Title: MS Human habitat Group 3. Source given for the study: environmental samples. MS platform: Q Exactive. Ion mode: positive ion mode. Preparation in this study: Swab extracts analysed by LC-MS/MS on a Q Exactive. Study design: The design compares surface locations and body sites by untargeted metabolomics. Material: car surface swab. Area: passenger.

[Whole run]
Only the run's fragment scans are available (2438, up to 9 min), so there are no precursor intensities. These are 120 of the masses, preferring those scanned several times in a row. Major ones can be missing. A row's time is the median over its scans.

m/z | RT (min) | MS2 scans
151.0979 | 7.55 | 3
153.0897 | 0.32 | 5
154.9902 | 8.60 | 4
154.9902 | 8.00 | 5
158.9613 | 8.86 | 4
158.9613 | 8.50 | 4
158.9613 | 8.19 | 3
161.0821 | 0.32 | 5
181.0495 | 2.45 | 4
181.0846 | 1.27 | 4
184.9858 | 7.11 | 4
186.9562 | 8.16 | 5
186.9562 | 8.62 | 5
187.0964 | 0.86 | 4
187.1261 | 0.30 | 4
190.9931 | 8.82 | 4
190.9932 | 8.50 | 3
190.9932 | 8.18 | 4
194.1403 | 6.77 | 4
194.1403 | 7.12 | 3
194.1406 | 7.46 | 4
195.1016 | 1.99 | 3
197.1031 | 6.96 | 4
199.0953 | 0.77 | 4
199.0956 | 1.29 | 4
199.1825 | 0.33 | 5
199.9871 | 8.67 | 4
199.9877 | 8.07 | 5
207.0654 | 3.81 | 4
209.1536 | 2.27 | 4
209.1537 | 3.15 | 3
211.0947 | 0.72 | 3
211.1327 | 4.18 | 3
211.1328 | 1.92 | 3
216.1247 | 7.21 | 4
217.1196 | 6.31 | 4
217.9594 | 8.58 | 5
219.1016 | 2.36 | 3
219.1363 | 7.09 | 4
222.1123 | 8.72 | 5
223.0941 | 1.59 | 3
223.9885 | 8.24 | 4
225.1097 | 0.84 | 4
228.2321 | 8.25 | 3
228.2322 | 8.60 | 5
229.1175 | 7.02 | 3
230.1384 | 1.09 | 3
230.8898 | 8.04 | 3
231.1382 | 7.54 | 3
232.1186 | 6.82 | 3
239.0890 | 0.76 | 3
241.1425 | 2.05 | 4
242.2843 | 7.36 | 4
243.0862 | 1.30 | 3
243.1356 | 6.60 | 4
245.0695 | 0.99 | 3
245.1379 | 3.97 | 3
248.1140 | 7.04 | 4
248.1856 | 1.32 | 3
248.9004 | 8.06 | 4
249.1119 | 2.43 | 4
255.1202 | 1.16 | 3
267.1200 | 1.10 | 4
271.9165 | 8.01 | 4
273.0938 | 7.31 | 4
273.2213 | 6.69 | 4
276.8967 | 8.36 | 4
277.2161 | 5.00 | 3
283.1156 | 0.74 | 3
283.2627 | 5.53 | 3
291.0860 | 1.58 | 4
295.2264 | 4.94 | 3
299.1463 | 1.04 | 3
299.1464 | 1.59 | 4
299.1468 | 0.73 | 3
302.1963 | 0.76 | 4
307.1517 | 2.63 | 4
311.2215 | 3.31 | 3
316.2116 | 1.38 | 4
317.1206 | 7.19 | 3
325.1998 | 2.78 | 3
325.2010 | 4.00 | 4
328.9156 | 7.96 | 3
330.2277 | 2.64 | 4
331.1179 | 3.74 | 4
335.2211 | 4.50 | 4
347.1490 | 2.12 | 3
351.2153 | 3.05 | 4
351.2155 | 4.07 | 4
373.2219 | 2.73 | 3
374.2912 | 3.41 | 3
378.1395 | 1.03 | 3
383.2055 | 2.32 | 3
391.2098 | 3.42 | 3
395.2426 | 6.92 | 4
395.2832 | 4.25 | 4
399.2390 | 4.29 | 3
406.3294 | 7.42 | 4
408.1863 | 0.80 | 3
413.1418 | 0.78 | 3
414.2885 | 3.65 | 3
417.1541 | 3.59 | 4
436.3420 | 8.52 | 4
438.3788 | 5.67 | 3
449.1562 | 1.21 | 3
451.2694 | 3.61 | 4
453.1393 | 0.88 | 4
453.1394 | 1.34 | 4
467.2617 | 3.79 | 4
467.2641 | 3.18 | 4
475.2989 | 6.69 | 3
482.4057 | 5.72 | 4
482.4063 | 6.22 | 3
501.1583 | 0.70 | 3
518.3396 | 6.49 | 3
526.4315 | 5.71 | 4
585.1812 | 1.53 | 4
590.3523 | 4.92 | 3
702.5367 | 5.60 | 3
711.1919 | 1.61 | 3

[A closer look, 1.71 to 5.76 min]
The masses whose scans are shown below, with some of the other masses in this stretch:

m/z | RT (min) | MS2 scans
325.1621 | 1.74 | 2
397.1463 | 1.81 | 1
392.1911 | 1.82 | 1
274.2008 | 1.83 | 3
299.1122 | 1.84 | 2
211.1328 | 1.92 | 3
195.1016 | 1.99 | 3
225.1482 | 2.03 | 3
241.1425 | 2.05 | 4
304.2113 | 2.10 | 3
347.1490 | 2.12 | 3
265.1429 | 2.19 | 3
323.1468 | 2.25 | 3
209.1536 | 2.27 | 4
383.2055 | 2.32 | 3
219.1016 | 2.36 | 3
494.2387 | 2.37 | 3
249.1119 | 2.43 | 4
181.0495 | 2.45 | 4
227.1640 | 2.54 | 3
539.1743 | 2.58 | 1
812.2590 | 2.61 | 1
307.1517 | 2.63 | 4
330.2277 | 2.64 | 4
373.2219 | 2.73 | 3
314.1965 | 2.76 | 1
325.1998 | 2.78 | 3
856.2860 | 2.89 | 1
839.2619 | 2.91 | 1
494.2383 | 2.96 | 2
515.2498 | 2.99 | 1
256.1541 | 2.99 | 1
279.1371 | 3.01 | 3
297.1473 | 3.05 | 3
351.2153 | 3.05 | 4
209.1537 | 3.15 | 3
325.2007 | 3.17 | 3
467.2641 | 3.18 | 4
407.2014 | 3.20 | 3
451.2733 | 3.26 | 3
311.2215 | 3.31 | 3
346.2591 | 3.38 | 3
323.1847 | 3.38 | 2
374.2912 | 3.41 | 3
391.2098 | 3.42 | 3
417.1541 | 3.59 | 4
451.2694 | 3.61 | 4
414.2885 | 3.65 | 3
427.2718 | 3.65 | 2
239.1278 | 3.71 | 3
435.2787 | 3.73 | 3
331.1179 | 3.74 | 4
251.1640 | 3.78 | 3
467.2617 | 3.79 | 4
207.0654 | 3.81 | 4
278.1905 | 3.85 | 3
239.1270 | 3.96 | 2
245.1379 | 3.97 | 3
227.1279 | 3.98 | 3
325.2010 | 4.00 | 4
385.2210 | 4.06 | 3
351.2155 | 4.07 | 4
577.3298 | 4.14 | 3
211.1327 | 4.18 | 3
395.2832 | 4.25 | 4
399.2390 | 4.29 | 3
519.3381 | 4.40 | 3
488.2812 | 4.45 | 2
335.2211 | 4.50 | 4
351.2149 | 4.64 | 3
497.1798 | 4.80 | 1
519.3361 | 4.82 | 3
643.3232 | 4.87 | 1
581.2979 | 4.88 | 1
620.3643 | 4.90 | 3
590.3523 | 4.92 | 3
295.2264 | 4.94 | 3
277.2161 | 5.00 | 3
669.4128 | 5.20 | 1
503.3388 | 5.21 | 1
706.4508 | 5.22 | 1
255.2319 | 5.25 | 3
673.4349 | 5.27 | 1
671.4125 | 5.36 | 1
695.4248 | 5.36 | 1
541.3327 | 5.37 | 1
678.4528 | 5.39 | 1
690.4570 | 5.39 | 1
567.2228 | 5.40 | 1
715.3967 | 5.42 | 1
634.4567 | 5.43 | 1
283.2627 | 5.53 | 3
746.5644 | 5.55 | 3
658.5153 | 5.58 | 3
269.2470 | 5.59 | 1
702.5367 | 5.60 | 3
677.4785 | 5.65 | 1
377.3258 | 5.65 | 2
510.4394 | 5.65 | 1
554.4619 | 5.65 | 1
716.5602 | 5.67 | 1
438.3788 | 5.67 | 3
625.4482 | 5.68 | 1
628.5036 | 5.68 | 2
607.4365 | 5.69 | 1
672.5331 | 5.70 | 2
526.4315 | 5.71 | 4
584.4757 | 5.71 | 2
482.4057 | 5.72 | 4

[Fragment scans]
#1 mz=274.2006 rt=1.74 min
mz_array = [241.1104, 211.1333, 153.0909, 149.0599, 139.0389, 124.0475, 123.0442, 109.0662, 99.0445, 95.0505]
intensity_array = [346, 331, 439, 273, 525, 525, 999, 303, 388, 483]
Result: Best ion formula, uncertain: C14H28NO4+. This scan alone may not settle the call.

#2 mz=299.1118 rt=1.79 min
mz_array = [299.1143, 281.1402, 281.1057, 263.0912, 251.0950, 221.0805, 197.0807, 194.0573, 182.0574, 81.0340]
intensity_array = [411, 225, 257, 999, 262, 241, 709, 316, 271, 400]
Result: Best ion formula, uncertain: C14H19O7+. This scan alone may not settle the call. Confidence 0.88.
Peak formulas, by exact mass: 81.0340 = C5H5O+ | 182.0574 = C9H10O4+• | 194.0573 = C10H10O4+• | 197.0807 = C10H13O4+ | 221.0805 = C12H13O4+ | 263.0912 = C14H15O5+ | 299.1143 = precursor

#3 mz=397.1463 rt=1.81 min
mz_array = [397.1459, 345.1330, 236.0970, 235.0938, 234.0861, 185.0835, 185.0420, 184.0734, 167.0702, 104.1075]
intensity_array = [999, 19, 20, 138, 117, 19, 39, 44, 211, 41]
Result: Ion C17H26NaO9+, likely [M+Na]+ of C17H26O9; structure open. Confidence 0.78.
Structure candidates for C17H26O9 [M+Na]+, most likely first: 25% Dihydrosyringin, COc1cc(CCCO)cc(OC)c1OC1OC(CO)C(O)C(O)C1O | 75% not listed
Peak formulas, by exact mass: 167.0702 = C9H11O3+ | 185.0420 = C6H10NaO5+ | 234.0861 = C11H15NaO4+• | 235.0938 = C11H16NaO4+ | 397.1459 = precursor

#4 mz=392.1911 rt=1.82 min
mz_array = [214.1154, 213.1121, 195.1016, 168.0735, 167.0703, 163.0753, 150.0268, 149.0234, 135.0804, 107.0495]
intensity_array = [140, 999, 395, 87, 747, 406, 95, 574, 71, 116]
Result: Comes out with scan 3, and together they fit one molecule, C17H26O9, as [M+Na]+ there and [M+NH4]+ here. [M+NH4]+ of C17H26O9; a weak lead is Dihydrosyringin, COc1cc(CCCO)cc(OC)c1OC1OC(CO)C(O)C(O)C1O or something close to it. Confidence 0.62. Likely class: Organooxygen compounds.
Peak formulas, by exact mass: 107.0495 = C7H7O+ | 149.0234 = C8H5O3+ | 163.0753 = C10H11O2+ | 167.0703 = C9H11O3+ | 195.1016 = C11H15O3+ | 213.1121 = C11H17O4+

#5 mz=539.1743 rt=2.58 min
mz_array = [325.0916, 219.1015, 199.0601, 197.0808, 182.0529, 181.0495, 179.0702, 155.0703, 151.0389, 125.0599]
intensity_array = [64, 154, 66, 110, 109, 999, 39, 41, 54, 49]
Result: Ion C25H31O13+, likely [M+H]+ of C25H30O13; structure open. Confidence 0.99. Likely class: Tannins.
Structure candidates for C25H30O13 [M+H]+, most likely first: 9% COc1cc(C(=O)CCO)ccc1OC1OC(COC(=O)c2cc(OC)c(O)c(OC)c2)C(O)C(O)C1O (in silico) | 3% COc1cc(C(=O)CCOC2OC(COC(=O)c3cc(OC)c(O)c(OC)c3)C(O)C(O)C2O)ccc1O (in silico) | 88% not listed
Peak formulas, by exact mass: 125.0599 = C7H9O2+ | 151.0389 = C8H7O3+ | 155.0703 = C8H11O3+ | 181.0495 = C9H9O4+ | 197.0808 = C10H13O4+ | 199.0601 = C9H11O5+ | 219.1015 = C13H15O3+ | 325.0916 = C15H17O8+

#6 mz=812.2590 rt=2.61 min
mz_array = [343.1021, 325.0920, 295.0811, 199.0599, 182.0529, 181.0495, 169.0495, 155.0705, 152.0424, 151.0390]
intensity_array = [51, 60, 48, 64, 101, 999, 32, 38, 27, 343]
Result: Ion C36H46NO20+, likely [M+NH4]+ of C36H42O20; structure open. Confidence 0.99. Likely class: Tannins.
Structure candidates for C36H42O20 [M+NH4]+, most likely first: 16% COc1cc(OC2OC(COC(=O)c3ccc(OC4OC(COC(=O)c5cc(OC)c(O)c(OC)c5)C(O)C(O)C4O)c(OC)c3)C(O)C(O)C2O)ccc1O | 6% COc1cc(O)ccc1OC1OC(COC(=O)c2ccc(OC3OC(COC(=O)c4cc(OC)c(O)c(OC)c4)C(O)C(O)C3O)c(OC)c2)C(O)C(O)C1O | 5% COc1cc(C(=O)OCC2OC(Oc3ccc(OC4OC(COC(=O)c5cc(OC)c(O)c(OC)c5)C(O)C(O)C4O)cc3OC)C(O)C(O)C2O)ccc1O | 73% not listed
Peak formulas, by exact mass: 151.0390 = C8H7O3+ | 181.0495 = C9H9O4+ | 199.0599 = C9H11O5+ | 295.0811 = C14H15O7+ | 325.0920 = C15H17O8+ | 343.1021 = C15H19O9+

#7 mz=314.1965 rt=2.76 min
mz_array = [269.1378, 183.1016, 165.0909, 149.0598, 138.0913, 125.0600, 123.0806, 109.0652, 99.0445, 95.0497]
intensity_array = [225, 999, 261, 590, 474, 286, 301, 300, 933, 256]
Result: Best ion formula, uncertain: C16H28NO5+. Confidence 0.81.
Peak formulas, by exact mass: 95.0497 = C6H7O+ | 99.0445 = C5H7O2+ | 109.0652 = C7H9O+ | 125.0600 = C7H9O2+ | 138.0913 = C8H12NO+ | 149.0598 = C9H9O2+ | 165.0909 = C10H13O2+ | 183.1016 = C10H15O3+ | 269.1378 = C14H21O5+

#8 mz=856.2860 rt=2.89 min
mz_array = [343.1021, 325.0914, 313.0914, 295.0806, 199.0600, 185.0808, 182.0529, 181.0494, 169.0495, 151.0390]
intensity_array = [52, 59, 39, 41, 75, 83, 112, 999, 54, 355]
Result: Ion C38H50NO21+, likely [M+NH4]+ of C38H46O21; structure open. Confidence 0.98. Likely class: Tannins.
Structure candidates for C38H46O21 [M+NH4]+, most likely first: 11% COc1cc(C(=O)OCC2OC(Oc3cc(OC)c(OC)c(OC)c3)C(O)C(O)C2O)ccc1OC1OC(COC(=O)c2cc(OC)c(O)c(OC)c2)C(O)C(O)C1O (in silico) | 89% not listed
Peak formulas, by exact mass: 151.0390 = C8H7O3+ | 169.0495 = C8H9O4+ | 181.0494 = C9H9O4+ | 185.0808 = C9H13O4+ | 199.0600 = C9H11O5+ | 295.0806 = C14H15O7+ | 325.0914 = C15H17O8+ | 343.1021 = C15H19O9+

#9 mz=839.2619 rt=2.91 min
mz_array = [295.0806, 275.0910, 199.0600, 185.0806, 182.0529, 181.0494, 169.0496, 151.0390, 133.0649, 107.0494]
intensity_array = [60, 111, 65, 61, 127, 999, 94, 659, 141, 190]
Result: Elutes with scan 8, and the two masses fit one molecule, C38H46O21, as [M+NH4]+ there and [M+H]+ here. That would make the ion C38H47O21+.
Peak formulas, by exact mass: 107.0494 = C7H7O+ | 133.0649 = C9H9O+ | 151.0390 = C8H7O3+ | 169.0496 = C8H9O4+ | 181.0494 = C9H9O4+ | 185.0806 = C9H13O4+ | 199.0600 = C9H11O5+ | 275.0910 = C15H15O5+ | 295.0806 = C14H15O7+

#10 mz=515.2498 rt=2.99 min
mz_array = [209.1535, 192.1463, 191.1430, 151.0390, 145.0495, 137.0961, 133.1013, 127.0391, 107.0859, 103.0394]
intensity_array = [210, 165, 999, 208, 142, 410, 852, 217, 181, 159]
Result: Level 3: related to the [M+H]+ ion of a known compound, CC1=C(C=CC(C)OC2OC(CO)C(O)C(O)C2OC2OCC(O)(CO)C2O)C(C)(C)CC(=O)C1, with +C (+12.0000 Da). So [M+H]+ of C25H38O11. The scaffold is a hypothesis.
Peak formulas, by exact mass: 107.0859 = C8H11+ | 137.0961 = C9H13O+ | 145.0495 = C6H9O4+ | 191.1430 = C13H19O+ | 209.1535 = C13H21O2+

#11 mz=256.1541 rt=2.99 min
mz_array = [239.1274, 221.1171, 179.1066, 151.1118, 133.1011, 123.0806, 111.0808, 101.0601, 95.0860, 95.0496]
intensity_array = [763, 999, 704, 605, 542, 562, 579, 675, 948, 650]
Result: Ion formula C13H22NO4+; adduct and structure open. Confidence 0.99.
Peak formulas, by exact mass: 95.0496 = C6H7O+ | 95.0860 = C7H11+ | 101.0601 = C5H9O2+ | 111.0808 = C7H11O+ | 151.1118 = C10H15O+ | 179.1066 = C11H15O2+ | 221.1171 = C13H17O3+ | 239.1274 = C13H19O4+

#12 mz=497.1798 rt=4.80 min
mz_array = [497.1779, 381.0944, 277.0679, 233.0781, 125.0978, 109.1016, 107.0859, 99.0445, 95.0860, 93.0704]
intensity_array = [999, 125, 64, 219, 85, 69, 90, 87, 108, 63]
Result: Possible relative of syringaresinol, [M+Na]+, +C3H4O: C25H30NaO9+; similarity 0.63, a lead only. By mass alone: 109.1016 C8H13+, 107.0859 C8H11+, 99.0445 C5H7O2+, 95.0860 C7H11+, 93.0704 C7H9+.

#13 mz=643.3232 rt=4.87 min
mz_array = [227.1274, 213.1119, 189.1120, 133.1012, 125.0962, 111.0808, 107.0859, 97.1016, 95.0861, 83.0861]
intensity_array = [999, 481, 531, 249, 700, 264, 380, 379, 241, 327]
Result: Candidate ion formulas, none certain: C34H47N2O10+ 0.09. By mass alone: 111.0808 C7H11O+, 107.0859 C8H11+, 97.1016 C7H13+, 95.0861 C7H11+, 83.0861 C6H11+.

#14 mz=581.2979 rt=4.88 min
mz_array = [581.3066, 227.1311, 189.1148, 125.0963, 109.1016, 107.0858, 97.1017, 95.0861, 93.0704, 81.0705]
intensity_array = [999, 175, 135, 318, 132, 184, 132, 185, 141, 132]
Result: By mass alone: 109.1016 C8H13+, 107.0858 C8H11+, 97.1017 C7H13+, 95.0861 C7H11+, 93.0704 C7H9+, 81.0705 C6H9+.

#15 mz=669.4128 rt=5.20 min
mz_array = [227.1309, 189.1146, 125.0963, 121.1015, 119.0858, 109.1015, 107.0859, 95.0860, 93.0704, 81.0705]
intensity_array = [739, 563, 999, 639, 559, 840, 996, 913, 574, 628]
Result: By mass alone: 119.0858 C9H11+, 109.1015 C8H13+, 107.0859 C8H11+, 95.0860 C7H11+, 93.0704 C7H9+, 81.0705 C6H9+.

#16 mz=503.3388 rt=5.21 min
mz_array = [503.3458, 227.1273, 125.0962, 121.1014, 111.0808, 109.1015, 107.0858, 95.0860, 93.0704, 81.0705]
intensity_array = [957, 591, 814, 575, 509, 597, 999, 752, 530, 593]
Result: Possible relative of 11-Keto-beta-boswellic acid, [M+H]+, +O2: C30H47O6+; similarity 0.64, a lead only. By mass alone: 111.0808 C7H11O+, 109.1015 C8H13+, 107.0858 C8H11+, 95.0860 C7H11+, 93.0704 C7H9+, 81.0705 C6H9+.

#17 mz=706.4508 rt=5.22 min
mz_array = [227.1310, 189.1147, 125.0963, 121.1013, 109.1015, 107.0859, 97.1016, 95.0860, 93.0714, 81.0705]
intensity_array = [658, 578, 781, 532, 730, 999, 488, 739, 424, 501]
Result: By mass alone: 109.1015 C8H13+, 107.0859 C8H11+, 97.1016 C7H13+, 95.0860 C7H11+, 81.0705 C6H9+.

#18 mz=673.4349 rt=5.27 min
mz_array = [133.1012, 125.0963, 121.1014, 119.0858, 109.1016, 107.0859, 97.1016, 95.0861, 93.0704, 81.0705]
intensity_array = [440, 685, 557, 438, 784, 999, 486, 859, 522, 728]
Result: By mass alone: 119.0858 C9H11+, 109.1016 C8H13+, 107.0859 C8H11+, 97.1016 C7H13+, 95.0861 C7H11+, 93.0704 C7H9+, 81.0705 C6H9+.

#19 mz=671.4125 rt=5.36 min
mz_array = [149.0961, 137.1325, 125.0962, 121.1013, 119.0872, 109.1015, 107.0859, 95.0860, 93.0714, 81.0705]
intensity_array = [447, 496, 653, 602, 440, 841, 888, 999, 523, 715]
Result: By mass alone: 137.1325 C10H17+, 109.1015 C8H13+, 107.0859 C8H11+, 95.0860 C7H11+, 81.0705 C6H9+.

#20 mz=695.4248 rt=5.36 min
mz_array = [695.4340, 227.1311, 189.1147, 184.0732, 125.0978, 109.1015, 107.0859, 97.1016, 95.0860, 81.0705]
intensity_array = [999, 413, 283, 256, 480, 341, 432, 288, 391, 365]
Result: By mass alone: 109.1015 C8H13+, 107.0859 C8H11+, 97.1016 C7H13+, 95.0860 C7H11+, 81.0705 C6H9+.

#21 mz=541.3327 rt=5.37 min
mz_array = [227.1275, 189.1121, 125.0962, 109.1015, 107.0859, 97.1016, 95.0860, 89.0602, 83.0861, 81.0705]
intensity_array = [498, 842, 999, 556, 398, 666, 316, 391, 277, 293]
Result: Best ion formula, uncertain: C27H50NaO9+. The call may need more than this one scan. Confidence 0.66.
Structure candidates for C27H50O9 [M+Na]+, most likely first: 9% CCCCCCCCC(CC(=O)O)OC(=O)CC(CCCCCCC)OC1OC(C)C(O)C(O)C1O (in silico) | 3% CCCCCCCC(CC(=O)OC)OC(=O)CC(CCCCCCC)OC1OC(C)C(O)C(O)C1O (in silico) | 88% not listed
Peak formulas, by exact mass: 81.0705 = C6H9+ | 83.0861 = C6H11+ | 89.0602 = C4H9O2+ | 95.0860 = C7H11+ | 97.1016 = C7H13+ | 107.0859 = C8H11+ | 109.1015 = C8H13+ | 189.1121 = C9H17O4+ | 227.1275 = C12H19O4+

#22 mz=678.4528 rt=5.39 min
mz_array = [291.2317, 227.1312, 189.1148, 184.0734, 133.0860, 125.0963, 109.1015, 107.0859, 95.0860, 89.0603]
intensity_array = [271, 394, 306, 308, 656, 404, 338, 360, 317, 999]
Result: By mass alone: 109.1015 C8H13+, 107.0859 C8H11+, 95.0860 C7H11+, 89.0603 C4H9O2+.

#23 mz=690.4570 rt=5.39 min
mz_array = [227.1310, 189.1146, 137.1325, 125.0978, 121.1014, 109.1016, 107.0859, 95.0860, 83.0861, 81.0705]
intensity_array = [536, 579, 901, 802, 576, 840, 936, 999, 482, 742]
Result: By mass alone: 137.1325 C10H17+, 109.1016 C8H13+, 107.0859 C8H11+, 95.0860 C7H11+, 83.0861 C6H11+, 81.0705 C6H9+.

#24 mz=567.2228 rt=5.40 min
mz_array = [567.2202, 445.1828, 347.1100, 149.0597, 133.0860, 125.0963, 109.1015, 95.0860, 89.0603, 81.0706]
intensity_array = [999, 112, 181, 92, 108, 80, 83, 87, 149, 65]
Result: By mass alone: 109.1015 C8H13+, 95.0860 C7H11+, 89.0603 C4H9O2+, 81.0706 C6H9+.

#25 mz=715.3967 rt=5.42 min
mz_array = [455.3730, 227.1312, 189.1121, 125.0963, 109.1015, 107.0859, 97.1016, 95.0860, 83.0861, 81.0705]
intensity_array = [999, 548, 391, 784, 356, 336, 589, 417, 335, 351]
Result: By mass alone: 109.1015 C8H13+, 107.0859 C8H11+, 97.1016 C7H13+, 95.0860 C7H11+, 83.0861 C6H11+, 81.0705 C6H9+.

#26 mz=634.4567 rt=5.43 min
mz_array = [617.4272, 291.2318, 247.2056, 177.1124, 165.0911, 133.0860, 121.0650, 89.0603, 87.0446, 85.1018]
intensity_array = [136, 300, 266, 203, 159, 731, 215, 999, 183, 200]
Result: By mass alone: 121.0650 C8H9O+, 89.0603 C4H9O2+, 87.0446 C4H7O2+, 85.1018 C6H13+.

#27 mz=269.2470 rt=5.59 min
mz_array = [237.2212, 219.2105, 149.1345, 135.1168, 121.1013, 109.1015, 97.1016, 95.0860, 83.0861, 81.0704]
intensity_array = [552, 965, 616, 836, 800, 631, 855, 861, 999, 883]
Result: Ion formula C17H33O2+; adduct and structure open. Confidence 1.00. Likely class: Fatty Acyls.
Peak formulas, by exact mass: 81.0704 = C6H9+ | 83.0861 = C6H11+ | 95.0860 = C7H11+ | 97.1016 = C7H13+ | 109.1015 = C8H13+ | 135.1168 = C10H15+ | 219.2105 = C16H27+ | 237.2212 = C16H29O+

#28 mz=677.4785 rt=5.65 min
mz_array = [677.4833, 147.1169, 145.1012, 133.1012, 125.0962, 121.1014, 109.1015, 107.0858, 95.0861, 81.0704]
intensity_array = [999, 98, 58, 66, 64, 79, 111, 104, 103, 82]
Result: Ion C34H70NaO11+, likely [M+Na]+ of C34H70O11; structure open. This ion alone may not settle the call. Confidence 0.71.
Peak formulas, by exact mass: 81.0704 = C6H9+ | 95.0861 = C7H11+ | 107.0858 = C8H11+ | 109.1015 = C8H13+ | 145.1012 = C11H13+ | 147.1169 = C11H15+ | 677.4833 = precursor

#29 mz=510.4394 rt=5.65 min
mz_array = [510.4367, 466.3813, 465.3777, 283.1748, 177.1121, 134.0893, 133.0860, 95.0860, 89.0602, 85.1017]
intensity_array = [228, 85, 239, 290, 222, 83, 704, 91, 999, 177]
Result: By mass alone: 95.0860 C7H11+, 89.0602 C4H9O2+, 85.1017 C6H13+.

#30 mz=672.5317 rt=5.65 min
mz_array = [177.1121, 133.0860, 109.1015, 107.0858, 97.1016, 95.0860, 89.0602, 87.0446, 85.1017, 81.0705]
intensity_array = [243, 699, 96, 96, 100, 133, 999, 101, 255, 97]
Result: By mass alone: 109.1015 C8H13+, 107.0858 C8H11+, 97.1016 C7H13+, 95.0860 C7H11+, 89.0602 C4H9O2+, 87.0446 C4H7O2+, 85.1017 C6H13+, 81.0705 C6H9+.

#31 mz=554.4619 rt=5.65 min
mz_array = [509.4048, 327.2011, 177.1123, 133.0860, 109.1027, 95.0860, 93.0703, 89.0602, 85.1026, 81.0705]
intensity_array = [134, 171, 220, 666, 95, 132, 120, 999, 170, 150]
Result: Ion C29H64NO8+, likely [M+NH4]+ of C29H60O8; structure open. Confidence 0.90. Likely class: Organooxygen compounds. This scan alone may not settle the call.
Structure candidates for C29H60O8 [M+NH4]+, most likely first: 24% CCCCCCCCCCCCOCCOCCOCCOCCOCCOCCOCCOC(C)C | 5% CCCCCCCCCCCCOCCOCCOCCOCCOCCOCCOCCOCCC (in silico) | 71% not listed
Peak formulas, by exact mass: 81.0705 = C6H9+ | 93.0703 = C7H9+ | 95.0860 = C7H11+ | 327.2011 = C14H31O8+ | 509.4048 = C27H57O8+

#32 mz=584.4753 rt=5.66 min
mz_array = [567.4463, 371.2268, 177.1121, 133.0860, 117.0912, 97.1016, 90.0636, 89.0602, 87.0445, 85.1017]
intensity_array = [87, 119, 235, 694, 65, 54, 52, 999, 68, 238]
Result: [M+NH4]+ of C30H62O9; a weak lead is CCCCCCCCOCCOCCOCCOCCOCCOCCOCCOCCOCCCCCC or something close to it. Confidence 0.51. Likely class: Organooxygen compounds. This scan alone may not settle the call.
Peak formulas, by exact mass: 85.1017 = C6H13+ | 87.0445 = C4H7O2+ | 89.0602 = C4H9O2+ | 97.1016 = C7H13+ | 117.0912 = C6H13O2+ | 177.1121 = C8H17O4+ | 371.2268 = C16H35O9+ | 567.4463 = C30H63O9+

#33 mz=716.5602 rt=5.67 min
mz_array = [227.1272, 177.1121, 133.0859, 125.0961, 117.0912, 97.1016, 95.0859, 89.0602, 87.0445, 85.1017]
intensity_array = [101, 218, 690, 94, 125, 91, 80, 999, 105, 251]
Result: By mass alone: 117.0912 C6H13O2+, 97.1016 C7H13+, 95.0859 C7H11+, 89.0602 C4H9O2+, 87.0445 C4H7O2+, 85.1017 C6H13+.

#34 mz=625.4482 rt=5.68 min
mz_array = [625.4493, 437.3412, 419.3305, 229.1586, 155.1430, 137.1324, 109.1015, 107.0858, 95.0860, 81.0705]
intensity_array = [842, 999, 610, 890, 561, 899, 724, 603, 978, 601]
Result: Candidate ion formulas, none certain: C39H61O6+ 0.65. The first would be C39H60O6 as [M+H]+. Assuming C39H61O6+: peaks explained: 437.3412 C30H45O2+, 419.3305 C30H43O+, 229.1586 C16H21O+, 155.1430 C10H19O+, 137.1324 C10H17+, 109.1015 C8H13+, 107.0858 C8H11+, 95.0860 C7H11+, 81.0705 C6H9+.

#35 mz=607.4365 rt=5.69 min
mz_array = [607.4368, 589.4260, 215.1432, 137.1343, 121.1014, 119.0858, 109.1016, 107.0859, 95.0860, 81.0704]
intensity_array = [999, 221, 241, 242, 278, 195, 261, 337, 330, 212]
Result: Candidate ion formulas, none certain: C39H59O5+ 0.85. The first would be C39H58O5 as [M+H]+. Assuming C39H59O5+: fragments: 589.4260 C39H57O4+, 215.1432 C15H19O+, 119.0858 C9H11+, 109.1016 C8H13+, 107.0859 C8H11+, 95.0860 C7H11+, 81.0704 C6H9+. Precursor loses H2O to 589.4260.

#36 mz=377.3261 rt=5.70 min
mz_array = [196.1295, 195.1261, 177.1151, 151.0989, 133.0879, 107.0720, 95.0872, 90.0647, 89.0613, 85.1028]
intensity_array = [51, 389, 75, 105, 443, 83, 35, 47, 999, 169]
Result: Ion formula C21H45O5+; adduct and structure open. This scan alone may not settle the call. Much of the strong signal is not assigned to this ion.

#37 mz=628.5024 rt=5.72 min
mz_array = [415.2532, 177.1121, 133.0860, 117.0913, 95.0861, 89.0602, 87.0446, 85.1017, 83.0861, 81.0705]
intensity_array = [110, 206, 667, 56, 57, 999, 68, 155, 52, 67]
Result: [M+NH4]+ of C32H66O10; a weak lead is CCCCCCCCCCCCCCOCCOCCOCCOCCOCCOCCOCCOCCOCCO or something close to it. Confidence 0.61. Likely class: Organooxygen compounds.
Peak formulas, by exact mass: 81.0705 = C6H9+ | 83.0861 = C6H11+ | 85.1017 = C6H13+ | 87.0446 = C4H7O2+ | 89.0602 = C4H9O2+ | 95.0861 = C7H11+ | 117.0913 = C6H13O2+ | 177.1121 = C8H17O4+ | 415.2532 = C18H39O10+

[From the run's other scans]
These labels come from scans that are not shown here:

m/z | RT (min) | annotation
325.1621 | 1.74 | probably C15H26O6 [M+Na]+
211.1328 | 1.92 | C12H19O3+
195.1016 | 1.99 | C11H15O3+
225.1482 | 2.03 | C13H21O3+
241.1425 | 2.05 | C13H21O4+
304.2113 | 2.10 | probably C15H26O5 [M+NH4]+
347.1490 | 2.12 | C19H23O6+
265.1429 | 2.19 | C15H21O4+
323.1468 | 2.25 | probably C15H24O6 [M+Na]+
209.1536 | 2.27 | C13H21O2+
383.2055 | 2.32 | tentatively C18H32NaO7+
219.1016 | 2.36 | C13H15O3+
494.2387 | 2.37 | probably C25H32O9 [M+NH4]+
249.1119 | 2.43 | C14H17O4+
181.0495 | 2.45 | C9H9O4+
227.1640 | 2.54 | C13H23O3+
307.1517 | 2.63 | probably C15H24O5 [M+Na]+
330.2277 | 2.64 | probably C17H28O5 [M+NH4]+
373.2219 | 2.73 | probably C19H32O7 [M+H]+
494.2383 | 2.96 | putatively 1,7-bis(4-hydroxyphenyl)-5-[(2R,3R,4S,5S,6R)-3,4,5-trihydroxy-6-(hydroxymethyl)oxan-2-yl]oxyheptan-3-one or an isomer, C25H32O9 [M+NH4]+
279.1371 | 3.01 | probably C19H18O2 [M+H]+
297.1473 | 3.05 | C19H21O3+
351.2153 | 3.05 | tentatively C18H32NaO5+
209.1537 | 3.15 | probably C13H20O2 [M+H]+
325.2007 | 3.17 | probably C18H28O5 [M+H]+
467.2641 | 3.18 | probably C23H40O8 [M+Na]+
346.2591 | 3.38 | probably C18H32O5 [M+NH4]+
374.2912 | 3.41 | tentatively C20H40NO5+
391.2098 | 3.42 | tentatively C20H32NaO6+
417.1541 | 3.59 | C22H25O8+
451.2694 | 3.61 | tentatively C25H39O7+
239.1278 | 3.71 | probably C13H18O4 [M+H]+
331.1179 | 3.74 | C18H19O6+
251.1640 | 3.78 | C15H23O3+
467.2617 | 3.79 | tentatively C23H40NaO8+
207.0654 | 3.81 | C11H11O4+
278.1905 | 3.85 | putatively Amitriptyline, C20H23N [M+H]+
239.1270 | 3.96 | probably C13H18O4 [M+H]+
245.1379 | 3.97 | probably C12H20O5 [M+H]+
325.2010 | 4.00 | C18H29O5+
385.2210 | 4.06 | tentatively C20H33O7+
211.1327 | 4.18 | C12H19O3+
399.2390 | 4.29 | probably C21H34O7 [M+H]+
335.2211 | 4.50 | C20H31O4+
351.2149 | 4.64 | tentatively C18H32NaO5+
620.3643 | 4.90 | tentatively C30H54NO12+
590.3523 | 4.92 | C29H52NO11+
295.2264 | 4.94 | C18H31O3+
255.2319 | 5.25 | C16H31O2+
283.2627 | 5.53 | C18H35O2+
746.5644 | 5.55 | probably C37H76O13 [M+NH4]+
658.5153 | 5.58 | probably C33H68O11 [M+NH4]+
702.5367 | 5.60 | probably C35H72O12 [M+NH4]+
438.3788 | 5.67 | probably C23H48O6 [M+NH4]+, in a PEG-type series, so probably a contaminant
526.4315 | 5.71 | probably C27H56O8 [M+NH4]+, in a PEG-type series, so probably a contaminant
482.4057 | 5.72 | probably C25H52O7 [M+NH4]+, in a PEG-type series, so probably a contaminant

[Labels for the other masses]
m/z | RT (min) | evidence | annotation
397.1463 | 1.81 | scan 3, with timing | probably [M+Na]+ of the molecule that gives 392.1911 (tentatively Dihydrosyringin or an isomer)
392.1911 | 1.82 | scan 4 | tentatively Dihydrosyringin or an isomer, C17H26O9 [M+NH4]+
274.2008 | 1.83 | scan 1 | tentatively C14H28NO4+
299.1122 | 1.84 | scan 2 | tentatively C14H19O7+
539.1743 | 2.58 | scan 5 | probably C25H30O13 [M+H]+
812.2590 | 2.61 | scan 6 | probably C36H42O20 [M+NH4]+
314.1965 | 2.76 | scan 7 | tentatively C16H28NO5+
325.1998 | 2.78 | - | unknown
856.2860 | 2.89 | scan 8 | probably C38H46O21 [M+NH4]+
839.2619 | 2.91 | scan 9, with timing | probably [M+H]+ of the molecule that gives 856.2860 (C38H46O21)
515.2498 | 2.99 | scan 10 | probably C25H38O11 [M+H]+
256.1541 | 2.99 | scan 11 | C13H22NO4+
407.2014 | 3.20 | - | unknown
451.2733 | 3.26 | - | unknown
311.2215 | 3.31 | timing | probably [M+H-H2O]+ of the molecule that gives 346.2591 (C18H32O5)
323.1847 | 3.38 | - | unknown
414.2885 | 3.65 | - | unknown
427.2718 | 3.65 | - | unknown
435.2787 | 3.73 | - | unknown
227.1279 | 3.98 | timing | probably [M+H-H2O]+ of the molecule that gives 245.1379 (C12H20O5)
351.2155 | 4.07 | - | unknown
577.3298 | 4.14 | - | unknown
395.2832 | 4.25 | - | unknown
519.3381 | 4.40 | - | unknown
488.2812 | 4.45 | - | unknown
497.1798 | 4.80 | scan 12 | unknown
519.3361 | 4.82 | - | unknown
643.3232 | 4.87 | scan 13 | unknown
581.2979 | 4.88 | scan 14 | unknown
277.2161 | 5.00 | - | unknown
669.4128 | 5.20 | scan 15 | unknown
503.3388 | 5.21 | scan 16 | unknown
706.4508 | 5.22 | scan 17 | unknown
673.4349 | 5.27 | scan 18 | unknown
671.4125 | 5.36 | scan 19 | unknown
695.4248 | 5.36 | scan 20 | unknown
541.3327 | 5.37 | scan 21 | tentatively C27H50NaO9+
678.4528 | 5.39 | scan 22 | unknown
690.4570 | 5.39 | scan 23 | unknown
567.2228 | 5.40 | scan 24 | unknown
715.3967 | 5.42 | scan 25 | unknown
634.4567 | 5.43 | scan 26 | unknown
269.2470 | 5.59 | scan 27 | C17H33O2+
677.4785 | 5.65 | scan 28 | probably C34H70O11 [M+Na]+
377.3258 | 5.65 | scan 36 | probably C21H45O5+ (the spectrum may be mixed), in a PEG-type series, so probably a contaminant
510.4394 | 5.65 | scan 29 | unknown
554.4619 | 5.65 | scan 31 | probably C29H60O8 [M+NH4]+
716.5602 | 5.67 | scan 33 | unknown
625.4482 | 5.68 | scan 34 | unknown
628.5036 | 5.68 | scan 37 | tentatively CCCCCCCCCCCCCCOCCOCCOCCOCCOCCOCCOCCOCCOCCO or an isomer, C32H66O10 [M+NH4]+, usually a lab contaminant
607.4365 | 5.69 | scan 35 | unknown
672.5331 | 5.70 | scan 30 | unknown
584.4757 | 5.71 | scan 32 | tentatively CCCCCCCCOCCOCCOCCOCCOCCOCCOCCOCCOCCCCCC or an isomer, C30H62O9 [M+NH4]+, usually a lab contaminant

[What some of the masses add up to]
- At 1.82 min, 2 masses probably come from one molecule, tentatively Dihydrosyringin or an isomer (C17H26O9): 392.1911 [M+NH4]+ and 397.1463 [M+Na]+.
- At 2.89 min, 2 masses probably come from one molecule, C38H46O21: 856.2860 [M+NH4]+ and 839.2619 [M+H]+.
- At 3.38 min, 2 masses probably come from one molecule, C18H32O5: 346.2591 [M+NH4]+ and 311.2215 [M+H-H2O]+.
- At 3.97 min, 2 masses probably come from one molecule, C12H20O5: 245.1379 [M+H]+ and 227.1279 [M+H-H2O]+.